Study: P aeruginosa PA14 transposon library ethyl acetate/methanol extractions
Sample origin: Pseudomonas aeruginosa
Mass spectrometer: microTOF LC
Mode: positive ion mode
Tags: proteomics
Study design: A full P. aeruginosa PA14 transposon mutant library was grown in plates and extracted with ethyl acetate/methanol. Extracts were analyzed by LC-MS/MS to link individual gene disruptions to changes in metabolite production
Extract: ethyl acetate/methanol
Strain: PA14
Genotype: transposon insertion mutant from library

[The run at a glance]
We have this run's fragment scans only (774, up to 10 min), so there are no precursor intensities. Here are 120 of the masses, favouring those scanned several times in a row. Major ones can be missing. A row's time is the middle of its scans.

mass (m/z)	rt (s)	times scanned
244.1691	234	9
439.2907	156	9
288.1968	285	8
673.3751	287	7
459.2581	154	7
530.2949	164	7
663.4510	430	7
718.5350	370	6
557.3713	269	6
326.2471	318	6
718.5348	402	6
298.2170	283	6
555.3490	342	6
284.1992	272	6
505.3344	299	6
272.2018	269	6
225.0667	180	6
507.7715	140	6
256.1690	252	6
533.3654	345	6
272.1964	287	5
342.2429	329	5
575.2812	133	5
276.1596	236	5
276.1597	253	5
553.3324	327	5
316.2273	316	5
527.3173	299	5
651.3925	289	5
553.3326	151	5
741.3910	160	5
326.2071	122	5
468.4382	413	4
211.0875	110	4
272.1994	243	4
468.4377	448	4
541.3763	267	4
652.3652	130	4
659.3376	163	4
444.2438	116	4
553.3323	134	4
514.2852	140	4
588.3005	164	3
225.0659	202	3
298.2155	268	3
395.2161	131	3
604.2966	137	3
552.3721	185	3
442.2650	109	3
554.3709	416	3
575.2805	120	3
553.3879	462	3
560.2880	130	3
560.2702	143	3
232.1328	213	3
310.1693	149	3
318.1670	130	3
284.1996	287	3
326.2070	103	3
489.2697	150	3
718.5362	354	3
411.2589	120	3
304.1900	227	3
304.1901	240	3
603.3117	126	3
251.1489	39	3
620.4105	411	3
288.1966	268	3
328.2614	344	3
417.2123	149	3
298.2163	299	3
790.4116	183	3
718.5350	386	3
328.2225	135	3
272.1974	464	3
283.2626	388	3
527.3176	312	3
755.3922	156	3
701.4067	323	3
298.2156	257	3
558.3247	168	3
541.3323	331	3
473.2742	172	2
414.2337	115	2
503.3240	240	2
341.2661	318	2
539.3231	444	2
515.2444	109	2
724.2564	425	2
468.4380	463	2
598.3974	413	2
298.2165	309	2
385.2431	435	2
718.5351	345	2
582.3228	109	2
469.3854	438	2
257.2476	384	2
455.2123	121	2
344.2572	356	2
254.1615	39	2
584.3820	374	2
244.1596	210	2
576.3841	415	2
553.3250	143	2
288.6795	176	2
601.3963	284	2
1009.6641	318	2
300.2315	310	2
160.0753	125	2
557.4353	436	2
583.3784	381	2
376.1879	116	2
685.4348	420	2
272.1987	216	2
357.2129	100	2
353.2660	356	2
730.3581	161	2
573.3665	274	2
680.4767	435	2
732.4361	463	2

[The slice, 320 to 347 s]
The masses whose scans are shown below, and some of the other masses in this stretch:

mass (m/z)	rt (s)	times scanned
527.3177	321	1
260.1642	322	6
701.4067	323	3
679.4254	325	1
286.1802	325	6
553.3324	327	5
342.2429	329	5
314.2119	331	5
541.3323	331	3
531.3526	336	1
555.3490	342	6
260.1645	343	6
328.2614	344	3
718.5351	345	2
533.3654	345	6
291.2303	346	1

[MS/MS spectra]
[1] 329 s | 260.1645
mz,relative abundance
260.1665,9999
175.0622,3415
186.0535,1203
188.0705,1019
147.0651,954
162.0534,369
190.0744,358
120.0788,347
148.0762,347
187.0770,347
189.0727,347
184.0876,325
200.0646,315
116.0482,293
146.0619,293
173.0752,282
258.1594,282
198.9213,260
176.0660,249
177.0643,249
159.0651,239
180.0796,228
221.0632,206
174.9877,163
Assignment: C16H22NO2+; most likely C16H21NO2 as [M+H]+. No structure assigned. Estimated probability 0.74.
Peak formulas, by exact mass:
  188.0705 C11H10NO2+ loss of C5H12
  187.0770 C12H11O2+ loss of C4H11N
  180.0796 C13H10N+
  162.0534 C9H8NO2+ loss of C7H14
  148.0762 C9H10NO+
  146.0619 C9H8NO+
  116.0482 C8H6N+
Chance of each structure for C16H21NO2 [M+H]+:
  2-heptyl-3-hydroxy-4(1H)-Quinolone, CCCCCCCc1nc2ccccc2c(O)c1O (37%)
  not listed (63%)

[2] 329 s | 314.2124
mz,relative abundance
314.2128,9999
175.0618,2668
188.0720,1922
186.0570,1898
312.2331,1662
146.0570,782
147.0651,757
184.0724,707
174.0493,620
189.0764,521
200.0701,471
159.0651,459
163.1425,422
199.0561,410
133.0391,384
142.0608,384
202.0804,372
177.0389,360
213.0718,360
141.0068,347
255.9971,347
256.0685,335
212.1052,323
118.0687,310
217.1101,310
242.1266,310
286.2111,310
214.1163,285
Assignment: C20H28NO2+; most likely C20H27NO2 as [M+H]+. No structure assigned.

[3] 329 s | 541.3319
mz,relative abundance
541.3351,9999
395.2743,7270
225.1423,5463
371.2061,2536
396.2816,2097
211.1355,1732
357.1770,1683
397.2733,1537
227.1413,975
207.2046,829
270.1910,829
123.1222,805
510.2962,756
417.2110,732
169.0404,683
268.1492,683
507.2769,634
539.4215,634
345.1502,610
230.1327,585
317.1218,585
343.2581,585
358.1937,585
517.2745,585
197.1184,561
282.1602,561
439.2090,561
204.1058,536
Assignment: C27H50NaO9+; most likely C27H50O9 as [M+Na]+. No structure assigned. A better scan would help confirm this. Estimated probability 0.75.
Peak formulas, by exact mass:
  541.3351 C27H50NaO9+ precursor
  395.2743 C21H40NaO5+
  343.2581 C21H36NaO2+
  197.1184 C11H17O3+

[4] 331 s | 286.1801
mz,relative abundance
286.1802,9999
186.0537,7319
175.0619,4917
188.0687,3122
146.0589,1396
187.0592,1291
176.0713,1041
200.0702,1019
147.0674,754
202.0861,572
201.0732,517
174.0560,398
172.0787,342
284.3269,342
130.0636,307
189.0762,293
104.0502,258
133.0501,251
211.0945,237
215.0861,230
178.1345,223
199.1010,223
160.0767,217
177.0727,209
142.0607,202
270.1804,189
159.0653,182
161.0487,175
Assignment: Probably not a sample metabolite as such: calcium adduct ion, CaC15H29NNa+. Estimated probability 0.79.

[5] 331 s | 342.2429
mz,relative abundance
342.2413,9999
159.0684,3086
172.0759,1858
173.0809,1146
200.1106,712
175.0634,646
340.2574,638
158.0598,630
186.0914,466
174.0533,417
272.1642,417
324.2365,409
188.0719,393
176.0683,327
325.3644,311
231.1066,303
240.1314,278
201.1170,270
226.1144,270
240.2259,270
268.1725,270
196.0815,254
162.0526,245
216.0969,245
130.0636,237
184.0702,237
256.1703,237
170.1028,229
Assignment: C22H32NO2+; most likely C22H31NO2 as [M+H]+. No structure assigned. Estimated probability 0.87. Class: Quinolines and derivatives.
Peak formulas, by exact mass:
  342.2413 C22H32NO2+ precursor
  272.1642 C17H22NO2+ loss of C5H10
  268.1725 C18H22NO+ loss of C4H10O
  256.1703 C17H22NO+ loss of C5H10O
  188.0719 C11H10NO2+
  186.0914 C12H12NO+
  174.0533 C10H8NO2+
  172.0759 C11H10NO+
  158.0598 C10H8NO+
  130.0636 C9H8N+

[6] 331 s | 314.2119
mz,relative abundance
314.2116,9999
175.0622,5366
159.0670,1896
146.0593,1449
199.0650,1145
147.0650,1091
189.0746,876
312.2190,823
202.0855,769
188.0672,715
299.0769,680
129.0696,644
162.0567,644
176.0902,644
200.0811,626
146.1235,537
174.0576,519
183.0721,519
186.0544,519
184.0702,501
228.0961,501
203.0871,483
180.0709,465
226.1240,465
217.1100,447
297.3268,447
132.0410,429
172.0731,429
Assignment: C20H28NO2+; most likely C20H27NO2 as [M+H]+. No structure assigned. Estimated probability 0.83. Class: Quinolines and derivatives.
Peak formulas, by exact mass:
  314.2116 C20H28NO2+ precursor
  226.1240 C15H16NO+ loss of C5H12O
  202.0855 C12H12NO2+
  186.0544 C11H8NO2+
  162.0567 C9H8NO2+
  146.0593 C9H8NO+
  129.0696 C10H9+
Chance of each structure for C20H27NO2 [M+H]+:
  1-hydroxy-2-[(Z)-undec-4-enyl]quinolin-4-one, CCCCCCC=CCCCc1cc(=O)c2ccccc2n1O (21%)
  1-methoxy-3-methyl-2-[(E)-non-2-enyl]quinolin-4-one, CCCCCCC=CCc1c(C)c(=O)c2ccccc2n1OC (11%)
  2-((Z)-undec-4'-enyl)-4-hydroxyquinoline N-oxide, CCCCCCC=CCCCc1cc(O)c2ccccc2[n+]1[O-] (7%)
  not listed (61%)

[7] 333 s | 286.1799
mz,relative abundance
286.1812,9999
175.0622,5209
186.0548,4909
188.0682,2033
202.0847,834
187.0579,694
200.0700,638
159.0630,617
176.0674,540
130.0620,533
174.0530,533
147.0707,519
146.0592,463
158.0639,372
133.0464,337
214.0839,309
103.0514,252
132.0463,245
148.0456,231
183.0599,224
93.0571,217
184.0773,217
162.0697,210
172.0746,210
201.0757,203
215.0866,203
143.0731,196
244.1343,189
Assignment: Probably not a sample metabolite as such: calcium adduct ion, CaC15H29NNa+. Estimated probability 0.79.

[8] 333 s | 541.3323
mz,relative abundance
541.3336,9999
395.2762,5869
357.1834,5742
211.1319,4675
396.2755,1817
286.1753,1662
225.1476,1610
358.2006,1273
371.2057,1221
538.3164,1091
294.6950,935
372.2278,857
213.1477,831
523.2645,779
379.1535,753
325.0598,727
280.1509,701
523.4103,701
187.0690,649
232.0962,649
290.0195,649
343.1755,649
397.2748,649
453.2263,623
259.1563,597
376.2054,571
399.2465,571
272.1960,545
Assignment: C27H50NaO9+; most likely C27H50O9 as [M+Na]+. No structure assigned. Estimated probability 0.87. Class: Fatty Acyls. A better scan would help confirm this.
Peak formulas, by exact mass:
  541.3336 C27H50NaO9+ precursor
  395.2762 C21H40NaO5+
  259.1563 C13H23O5+
Chance of each structure for C27H50O9 [M+Na]+:
  CCCCCCCCC(CC(=O)O)OC(=O)CC(CCCCCCC)OC1OC(C)C(O)C(O)C1O (in silico) (11%)
  CCCCCCCC(CC(=O)OC)OC(=O)CC(CCCCCCC)OC1OC(C)C(O)C(O)C1O (in silico) (4%)
  not listed (85%)

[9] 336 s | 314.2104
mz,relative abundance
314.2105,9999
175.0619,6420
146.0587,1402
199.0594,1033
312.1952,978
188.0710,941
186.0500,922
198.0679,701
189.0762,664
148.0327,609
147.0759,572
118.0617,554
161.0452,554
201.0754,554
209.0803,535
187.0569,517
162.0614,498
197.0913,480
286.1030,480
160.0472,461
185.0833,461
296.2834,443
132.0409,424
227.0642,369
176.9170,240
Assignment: C20H28NO2+; most likely C20H27NO2 as [M+H]+. No structure assigned. Estimated probability 0.73. Class: Quinolines and derivatives.
Peak formulas, by exact mass:
  314.2105 C20H28NO2+ precursor
  188.0710 C11H10NO2+
  146.0587 C9H8NO+
Chance of each structure for C20H27NO2 [M+H]+:
  1-hydroxy-2-[(Z)-undec-4-enyl]quinolin-4-one, CCCCCCC=CCCCc1cc(=O)c2ccccc2n1O (15%)
  not listed (85%)

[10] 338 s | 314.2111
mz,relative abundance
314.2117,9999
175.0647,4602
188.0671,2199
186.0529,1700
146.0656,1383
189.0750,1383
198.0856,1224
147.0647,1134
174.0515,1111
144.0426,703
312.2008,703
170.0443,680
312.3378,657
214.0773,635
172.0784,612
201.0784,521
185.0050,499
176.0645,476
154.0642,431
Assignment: Best ion formula, uncertain: C20H28NO2+.

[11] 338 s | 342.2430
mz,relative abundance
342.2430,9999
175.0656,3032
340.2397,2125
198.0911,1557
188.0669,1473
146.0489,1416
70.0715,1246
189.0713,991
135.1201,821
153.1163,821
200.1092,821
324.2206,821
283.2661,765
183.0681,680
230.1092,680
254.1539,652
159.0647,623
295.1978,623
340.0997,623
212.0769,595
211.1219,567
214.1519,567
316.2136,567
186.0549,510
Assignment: Best ion formula, uncertain: C22H32NO2+. A better scan would help confirm this.

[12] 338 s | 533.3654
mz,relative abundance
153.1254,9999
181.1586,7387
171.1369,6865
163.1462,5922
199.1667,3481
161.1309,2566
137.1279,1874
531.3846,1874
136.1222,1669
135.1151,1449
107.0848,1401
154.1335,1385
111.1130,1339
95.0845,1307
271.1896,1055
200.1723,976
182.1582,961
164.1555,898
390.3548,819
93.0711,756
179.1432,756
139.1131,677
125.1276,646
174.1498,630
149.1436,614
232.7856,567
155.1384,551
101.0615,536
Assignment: Tentatively CCCCCCCCCC(CC(=O)OC(CCCCCCC)CC(=O)O)OC1OC(C)C(O)C(O)C1O or a related isomer (C28H52O9, [M+H]+). Estimated probability 0.52. Class: Fatty Acyls.
Peak formulas, by exact mass:
  271.1896 C15H27O4+
  181.1586 C12H21O+
  179.1432 C12H19O+
  171.1369 C10H19O2+
  163.1462 C12H19+
  161.1309 C12H17+
  153.1254 C10H17O+
  139.1131 C9H15O+
  135.1151 C10H15+
  107.0848 C8H11+
  101.0615 C5H9O2+
  95.0845 C7H11+
  93.0711 C7H9+
Chance of each structure for C28H52O9 [M+H]+:
  CCCCCCCCCC(CC(=O)OC(CCCCCCC)CC(=O)O)OC1OC(C)C(O)C(O)C1O (26%)
  CCCCCCCCCC(CC(=O)O)OC(=O)CC(CCCCCCC)OC1OC(C)C(O)C(O)C1O (18%)
  not listed (56%)

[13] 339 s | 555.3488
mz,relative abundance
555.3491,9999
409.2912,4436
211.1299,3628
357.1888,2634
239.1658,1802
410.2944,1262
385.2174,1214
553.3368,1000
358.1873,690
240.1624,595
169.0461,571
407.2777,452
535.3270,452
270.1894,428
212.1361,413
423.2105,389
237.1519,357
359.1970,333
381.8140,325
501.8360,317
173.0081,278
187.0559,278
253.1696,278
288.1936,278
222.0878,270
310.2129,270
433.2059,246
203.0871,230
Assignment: Elutes with scan 12, and together they fit one molecule, C28H52O9, as [M+H]+ there and [M+Na]+ here. From this scan alone: Tentatively CCCCCCCCCC(CC(=O)O)OC(=O)CC(CCCCCCC)OC1OC(C)C(O)C(O)C1O or a related isomer (C28H52O9, [M+Na]+). Estimated probability 0.52. Class: Fatty Acyls.
Peak formulas, by exact mass:
  555.3491 C28H52NaO9+ precursor
  409.2912 C22H42NaO5+
  407.2777 C22H40NaO5+
  239.1658 C14H23O3+
  211.1299 C10H20NaO3+
  173.0081 C6H5O6+
  169.0461 C6H10NaO4+
Chance of each structure for C28H52O9 [M+Na]+:
  CCCCCCCCCC(CC(=O)O)OC(=O)CC(CCCCCCC)OC1OC(C)C(O)C(O)C1O (40%)
  CCCCCCCCCC(CC(=O)OC(CCCCCCC)CC(=O)O)OC1OC(C)C(O)C(O)C1O (15%)
  not listed (45%)

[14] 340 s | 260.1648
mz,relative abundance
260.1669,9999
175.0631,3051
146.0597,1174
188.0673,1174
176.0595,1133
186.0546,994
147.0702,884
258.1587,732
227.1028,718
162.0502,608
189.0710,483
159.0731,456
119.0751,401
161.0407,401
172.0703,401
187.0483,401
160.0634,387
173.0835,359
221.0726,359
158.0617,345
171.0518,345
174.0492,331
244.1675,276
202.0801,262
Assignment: Tentatively 2-heptyl-3-hydroxy-4(1H)-Quinolone, CCCCCCCc1nc2ccccc2c(O)c1O or a related isomer (C16H21NO2, [M+H]+).

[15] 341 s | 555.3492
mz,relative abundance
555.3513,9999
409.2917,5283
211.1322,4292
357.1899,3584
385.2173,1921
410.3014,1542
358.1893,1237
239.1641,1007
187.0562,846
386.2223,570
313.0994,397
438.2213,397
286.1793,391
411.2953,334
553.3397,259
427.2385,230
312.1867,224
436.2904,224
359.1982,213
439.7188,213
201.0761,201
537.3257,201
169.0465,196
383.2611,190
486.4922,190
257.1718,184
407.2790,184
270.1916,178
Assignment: Comes out with scan 12, and together they fit one molecule, C28H52O9, as [M+H]+ there and [M+Na]+ here. From this scan alone: Tentatively CCCCCCCCCC(CC(=O)O)OC(=O)CC(CCCCCCC)OC1OC(C)C(O)C(O)C1O or a related isomer (C28H52O9, [M+Na]+). Estimated probability 0.52. Class: Fatty Acyls.
Peak formulas, by exact mass:
  555.3513 C28H52NaO9+ precursor
  409.2917 C22H42NaO5+
  385.2173 C18H34NaO7+
Chance of each structure for C28H52O9 [M+Na]+:
  CCCCCCCCCC(CC(=O)O)OC(=O)CC(CCCCCCC)OC1OC(C)C(O)C(O)C1O (40%)
  CCCCCCCCCC(CC(=O)OC(CCCCCCC)CC(=O)O)OC1OC(C)C(O)C(O)C1O (15%)
  not listed (45%)

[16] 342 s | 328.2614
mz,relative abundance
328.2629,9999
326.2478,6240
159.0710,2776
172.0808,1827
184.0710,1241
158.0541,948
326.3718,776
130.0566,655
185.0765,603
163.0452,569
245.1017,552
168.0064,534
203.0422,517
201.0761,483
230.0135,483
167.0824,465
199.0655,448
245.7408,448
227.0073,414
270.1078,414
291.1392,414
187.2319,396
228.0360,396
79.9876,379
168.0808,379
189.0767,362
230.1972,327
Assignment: Best ion formula, uncertain: C22H34NO+. A better scan would help confirm this.

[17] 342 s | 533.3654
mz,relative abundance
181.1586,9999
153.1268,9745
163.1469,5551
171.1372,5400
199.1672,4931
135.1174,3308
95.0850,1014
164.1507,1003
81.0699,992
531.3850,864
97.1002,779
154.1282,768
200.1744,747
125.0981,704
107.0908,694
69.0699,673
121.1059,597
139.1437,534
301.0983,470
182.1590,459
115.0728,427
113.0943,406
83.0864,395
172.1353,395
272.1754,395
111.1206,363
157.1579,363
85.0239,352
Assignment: Tentatively CCCCCCCCCC(CC(=O)OC(CCCCCCC)CC(=O)O)OC1OC(C)C(O)C(O)C1O or a related isomer (C28H52O9, [M+H]+). Estimated probability 0.52. Class: Fatty Acyls.
Peak formulas, by exact mass:
  199.1672 C12H23O2+
  181.1586 C12H21O+
  171.1372 C10H19O2+
  163.1469 C12H19+
  153.1268 C10H17O+
  135.1174 C10H15+
  113.0943 C7H13O+
  97.1002 C7H13+
  95.0850 C7H11+
  81.0699 C6H9+
  69.0699 C5H9+
Chance of each structure for C28H52O9 [M+H]+:
  CCCCCCCCCC(CC(=O)OC(CCCCCCC)CC(=O)O)OC1OC(C)C(O)C(O)C1O (26%)
  CCCCCCCCCC(CC(=O)O)OC(=O)CC(CCCCCCC)OC1OC(C)C(O)C(O)C1O (18%)
  not listed (56%)

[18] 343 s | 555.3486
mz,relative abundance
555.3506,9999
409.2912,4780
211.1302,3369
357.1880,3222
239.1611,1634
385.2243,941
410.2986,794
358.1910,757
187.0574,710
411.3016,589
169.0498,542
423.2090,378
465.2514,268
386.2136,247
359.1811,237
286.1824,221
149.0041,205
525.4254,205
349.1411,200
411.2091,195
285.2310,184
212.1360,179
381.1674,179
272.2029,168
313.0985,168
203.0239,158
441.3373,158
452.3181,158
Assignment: Elutes with scan 12, and together they fit one molecule, C28H52O9, as [M+H]+ there and [M+Na]+ here. From this scan alone: Tentatively CCCCCCCCCC(CC(=O)O)OC(=O)CC(CCCCCCC)OC1OC(C)C(O)C(O)C1O or a related isomer (C28H52O9, [M+Na]+). Estimated probability 0.52. Class: Fatty Acyls.
Peak formulas, by exact mass:
  555.3506 C28H52NaO9+ precursor
  409.2912 C22H42NaO5+
  385.2243 C20H33O7+
  239.1611 C12H24NaO3+
  211.1302 C10H20NaO3+
  187.0574 C6H12NaO5+
  169.0498 C8H9O4+
Chance of each structure for C28H52O9 [M+Na]+:
  CCCCCCCCCC(CC(=O)O)OC(=O)CC(CCCCCCC)OC1OC(C)C(O)C(O)C1O (40%)
  CCCCCCCCCC(CC(=O)OC(CCCCCCC)CC(=O)O)OC1OC(C)C(O)C(O)C1O (15%)
  not listed (45%)

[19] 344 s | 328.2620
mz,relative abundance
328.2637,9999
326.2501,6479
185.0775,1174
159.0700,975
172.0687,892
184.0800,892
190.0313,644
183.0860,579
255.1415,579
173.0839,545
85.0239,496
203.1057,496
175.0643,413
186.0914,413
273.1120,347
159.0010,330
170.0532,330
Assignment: Best ion formula, uncertain: C22H34NO+. A better scan would help confirm this.

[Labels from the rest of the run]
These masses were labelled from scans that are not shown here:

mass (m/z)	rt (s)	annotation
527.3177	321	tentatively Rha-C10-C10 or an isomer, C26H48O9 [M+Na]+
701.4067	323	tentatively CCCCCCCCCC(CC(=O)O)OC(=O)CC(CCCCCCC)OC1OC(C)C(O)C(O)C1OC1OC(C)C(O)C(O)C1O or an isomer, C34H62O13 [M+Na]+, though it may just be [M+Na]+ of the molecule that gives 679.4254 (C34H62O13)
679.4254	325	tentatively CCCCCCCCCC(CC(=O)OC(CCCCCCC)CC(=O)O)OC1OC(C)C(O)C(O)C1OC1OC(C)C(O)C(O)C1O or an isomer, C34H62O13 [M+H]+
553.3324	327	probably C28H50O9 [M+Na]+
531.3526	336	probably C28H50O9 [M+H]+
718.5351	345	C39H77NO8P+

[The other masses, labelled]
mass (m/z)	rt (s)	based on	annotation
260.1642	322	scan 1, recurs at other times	probably C16H21NO2 [M+H]+ (perhaps background, or a peak's tail)
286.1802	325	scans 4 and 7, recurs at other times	probably a calcium adduct ion (perhaps background, or a peak's tail)
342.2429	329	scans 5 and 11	probably C22H31NO2 [M+H]+
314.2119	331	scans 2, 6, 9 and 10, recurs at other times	probably C20H27NO2 [M+H]+ (perhaps background, or a peak's tail)
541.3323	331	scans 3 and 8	probably C27H50O9 [M+Na]+
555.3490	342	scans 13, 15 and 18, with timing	tentatively CCCCCCCCCC(CC(=O)O)OC(=O)CC(CCCCCCC)OC1OC(C)C(O)C(O)C1O or an isomer, C28H52O9 [M+Na]+, though it may just be [M+Na]+ of the molecule that gives 533.3654 (C28H52O9)
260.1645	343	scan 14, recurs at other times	tentatively 2-heptyl-3-hydroxy-4(1H)-Quinolone or an isomer, C16H21NO2 [M+H]+ (perhaps background, or a peak's tail)
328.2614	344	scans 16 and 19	tentatively C22H34NO+
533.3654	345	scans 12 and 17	tentatively CCCCCCCCCC(CC(=O)OC(CCCCCCC)CC(=O)O)OC1OC(C)C(O)C(O)C1O or an isomer, C28H52O9 [M+H]+
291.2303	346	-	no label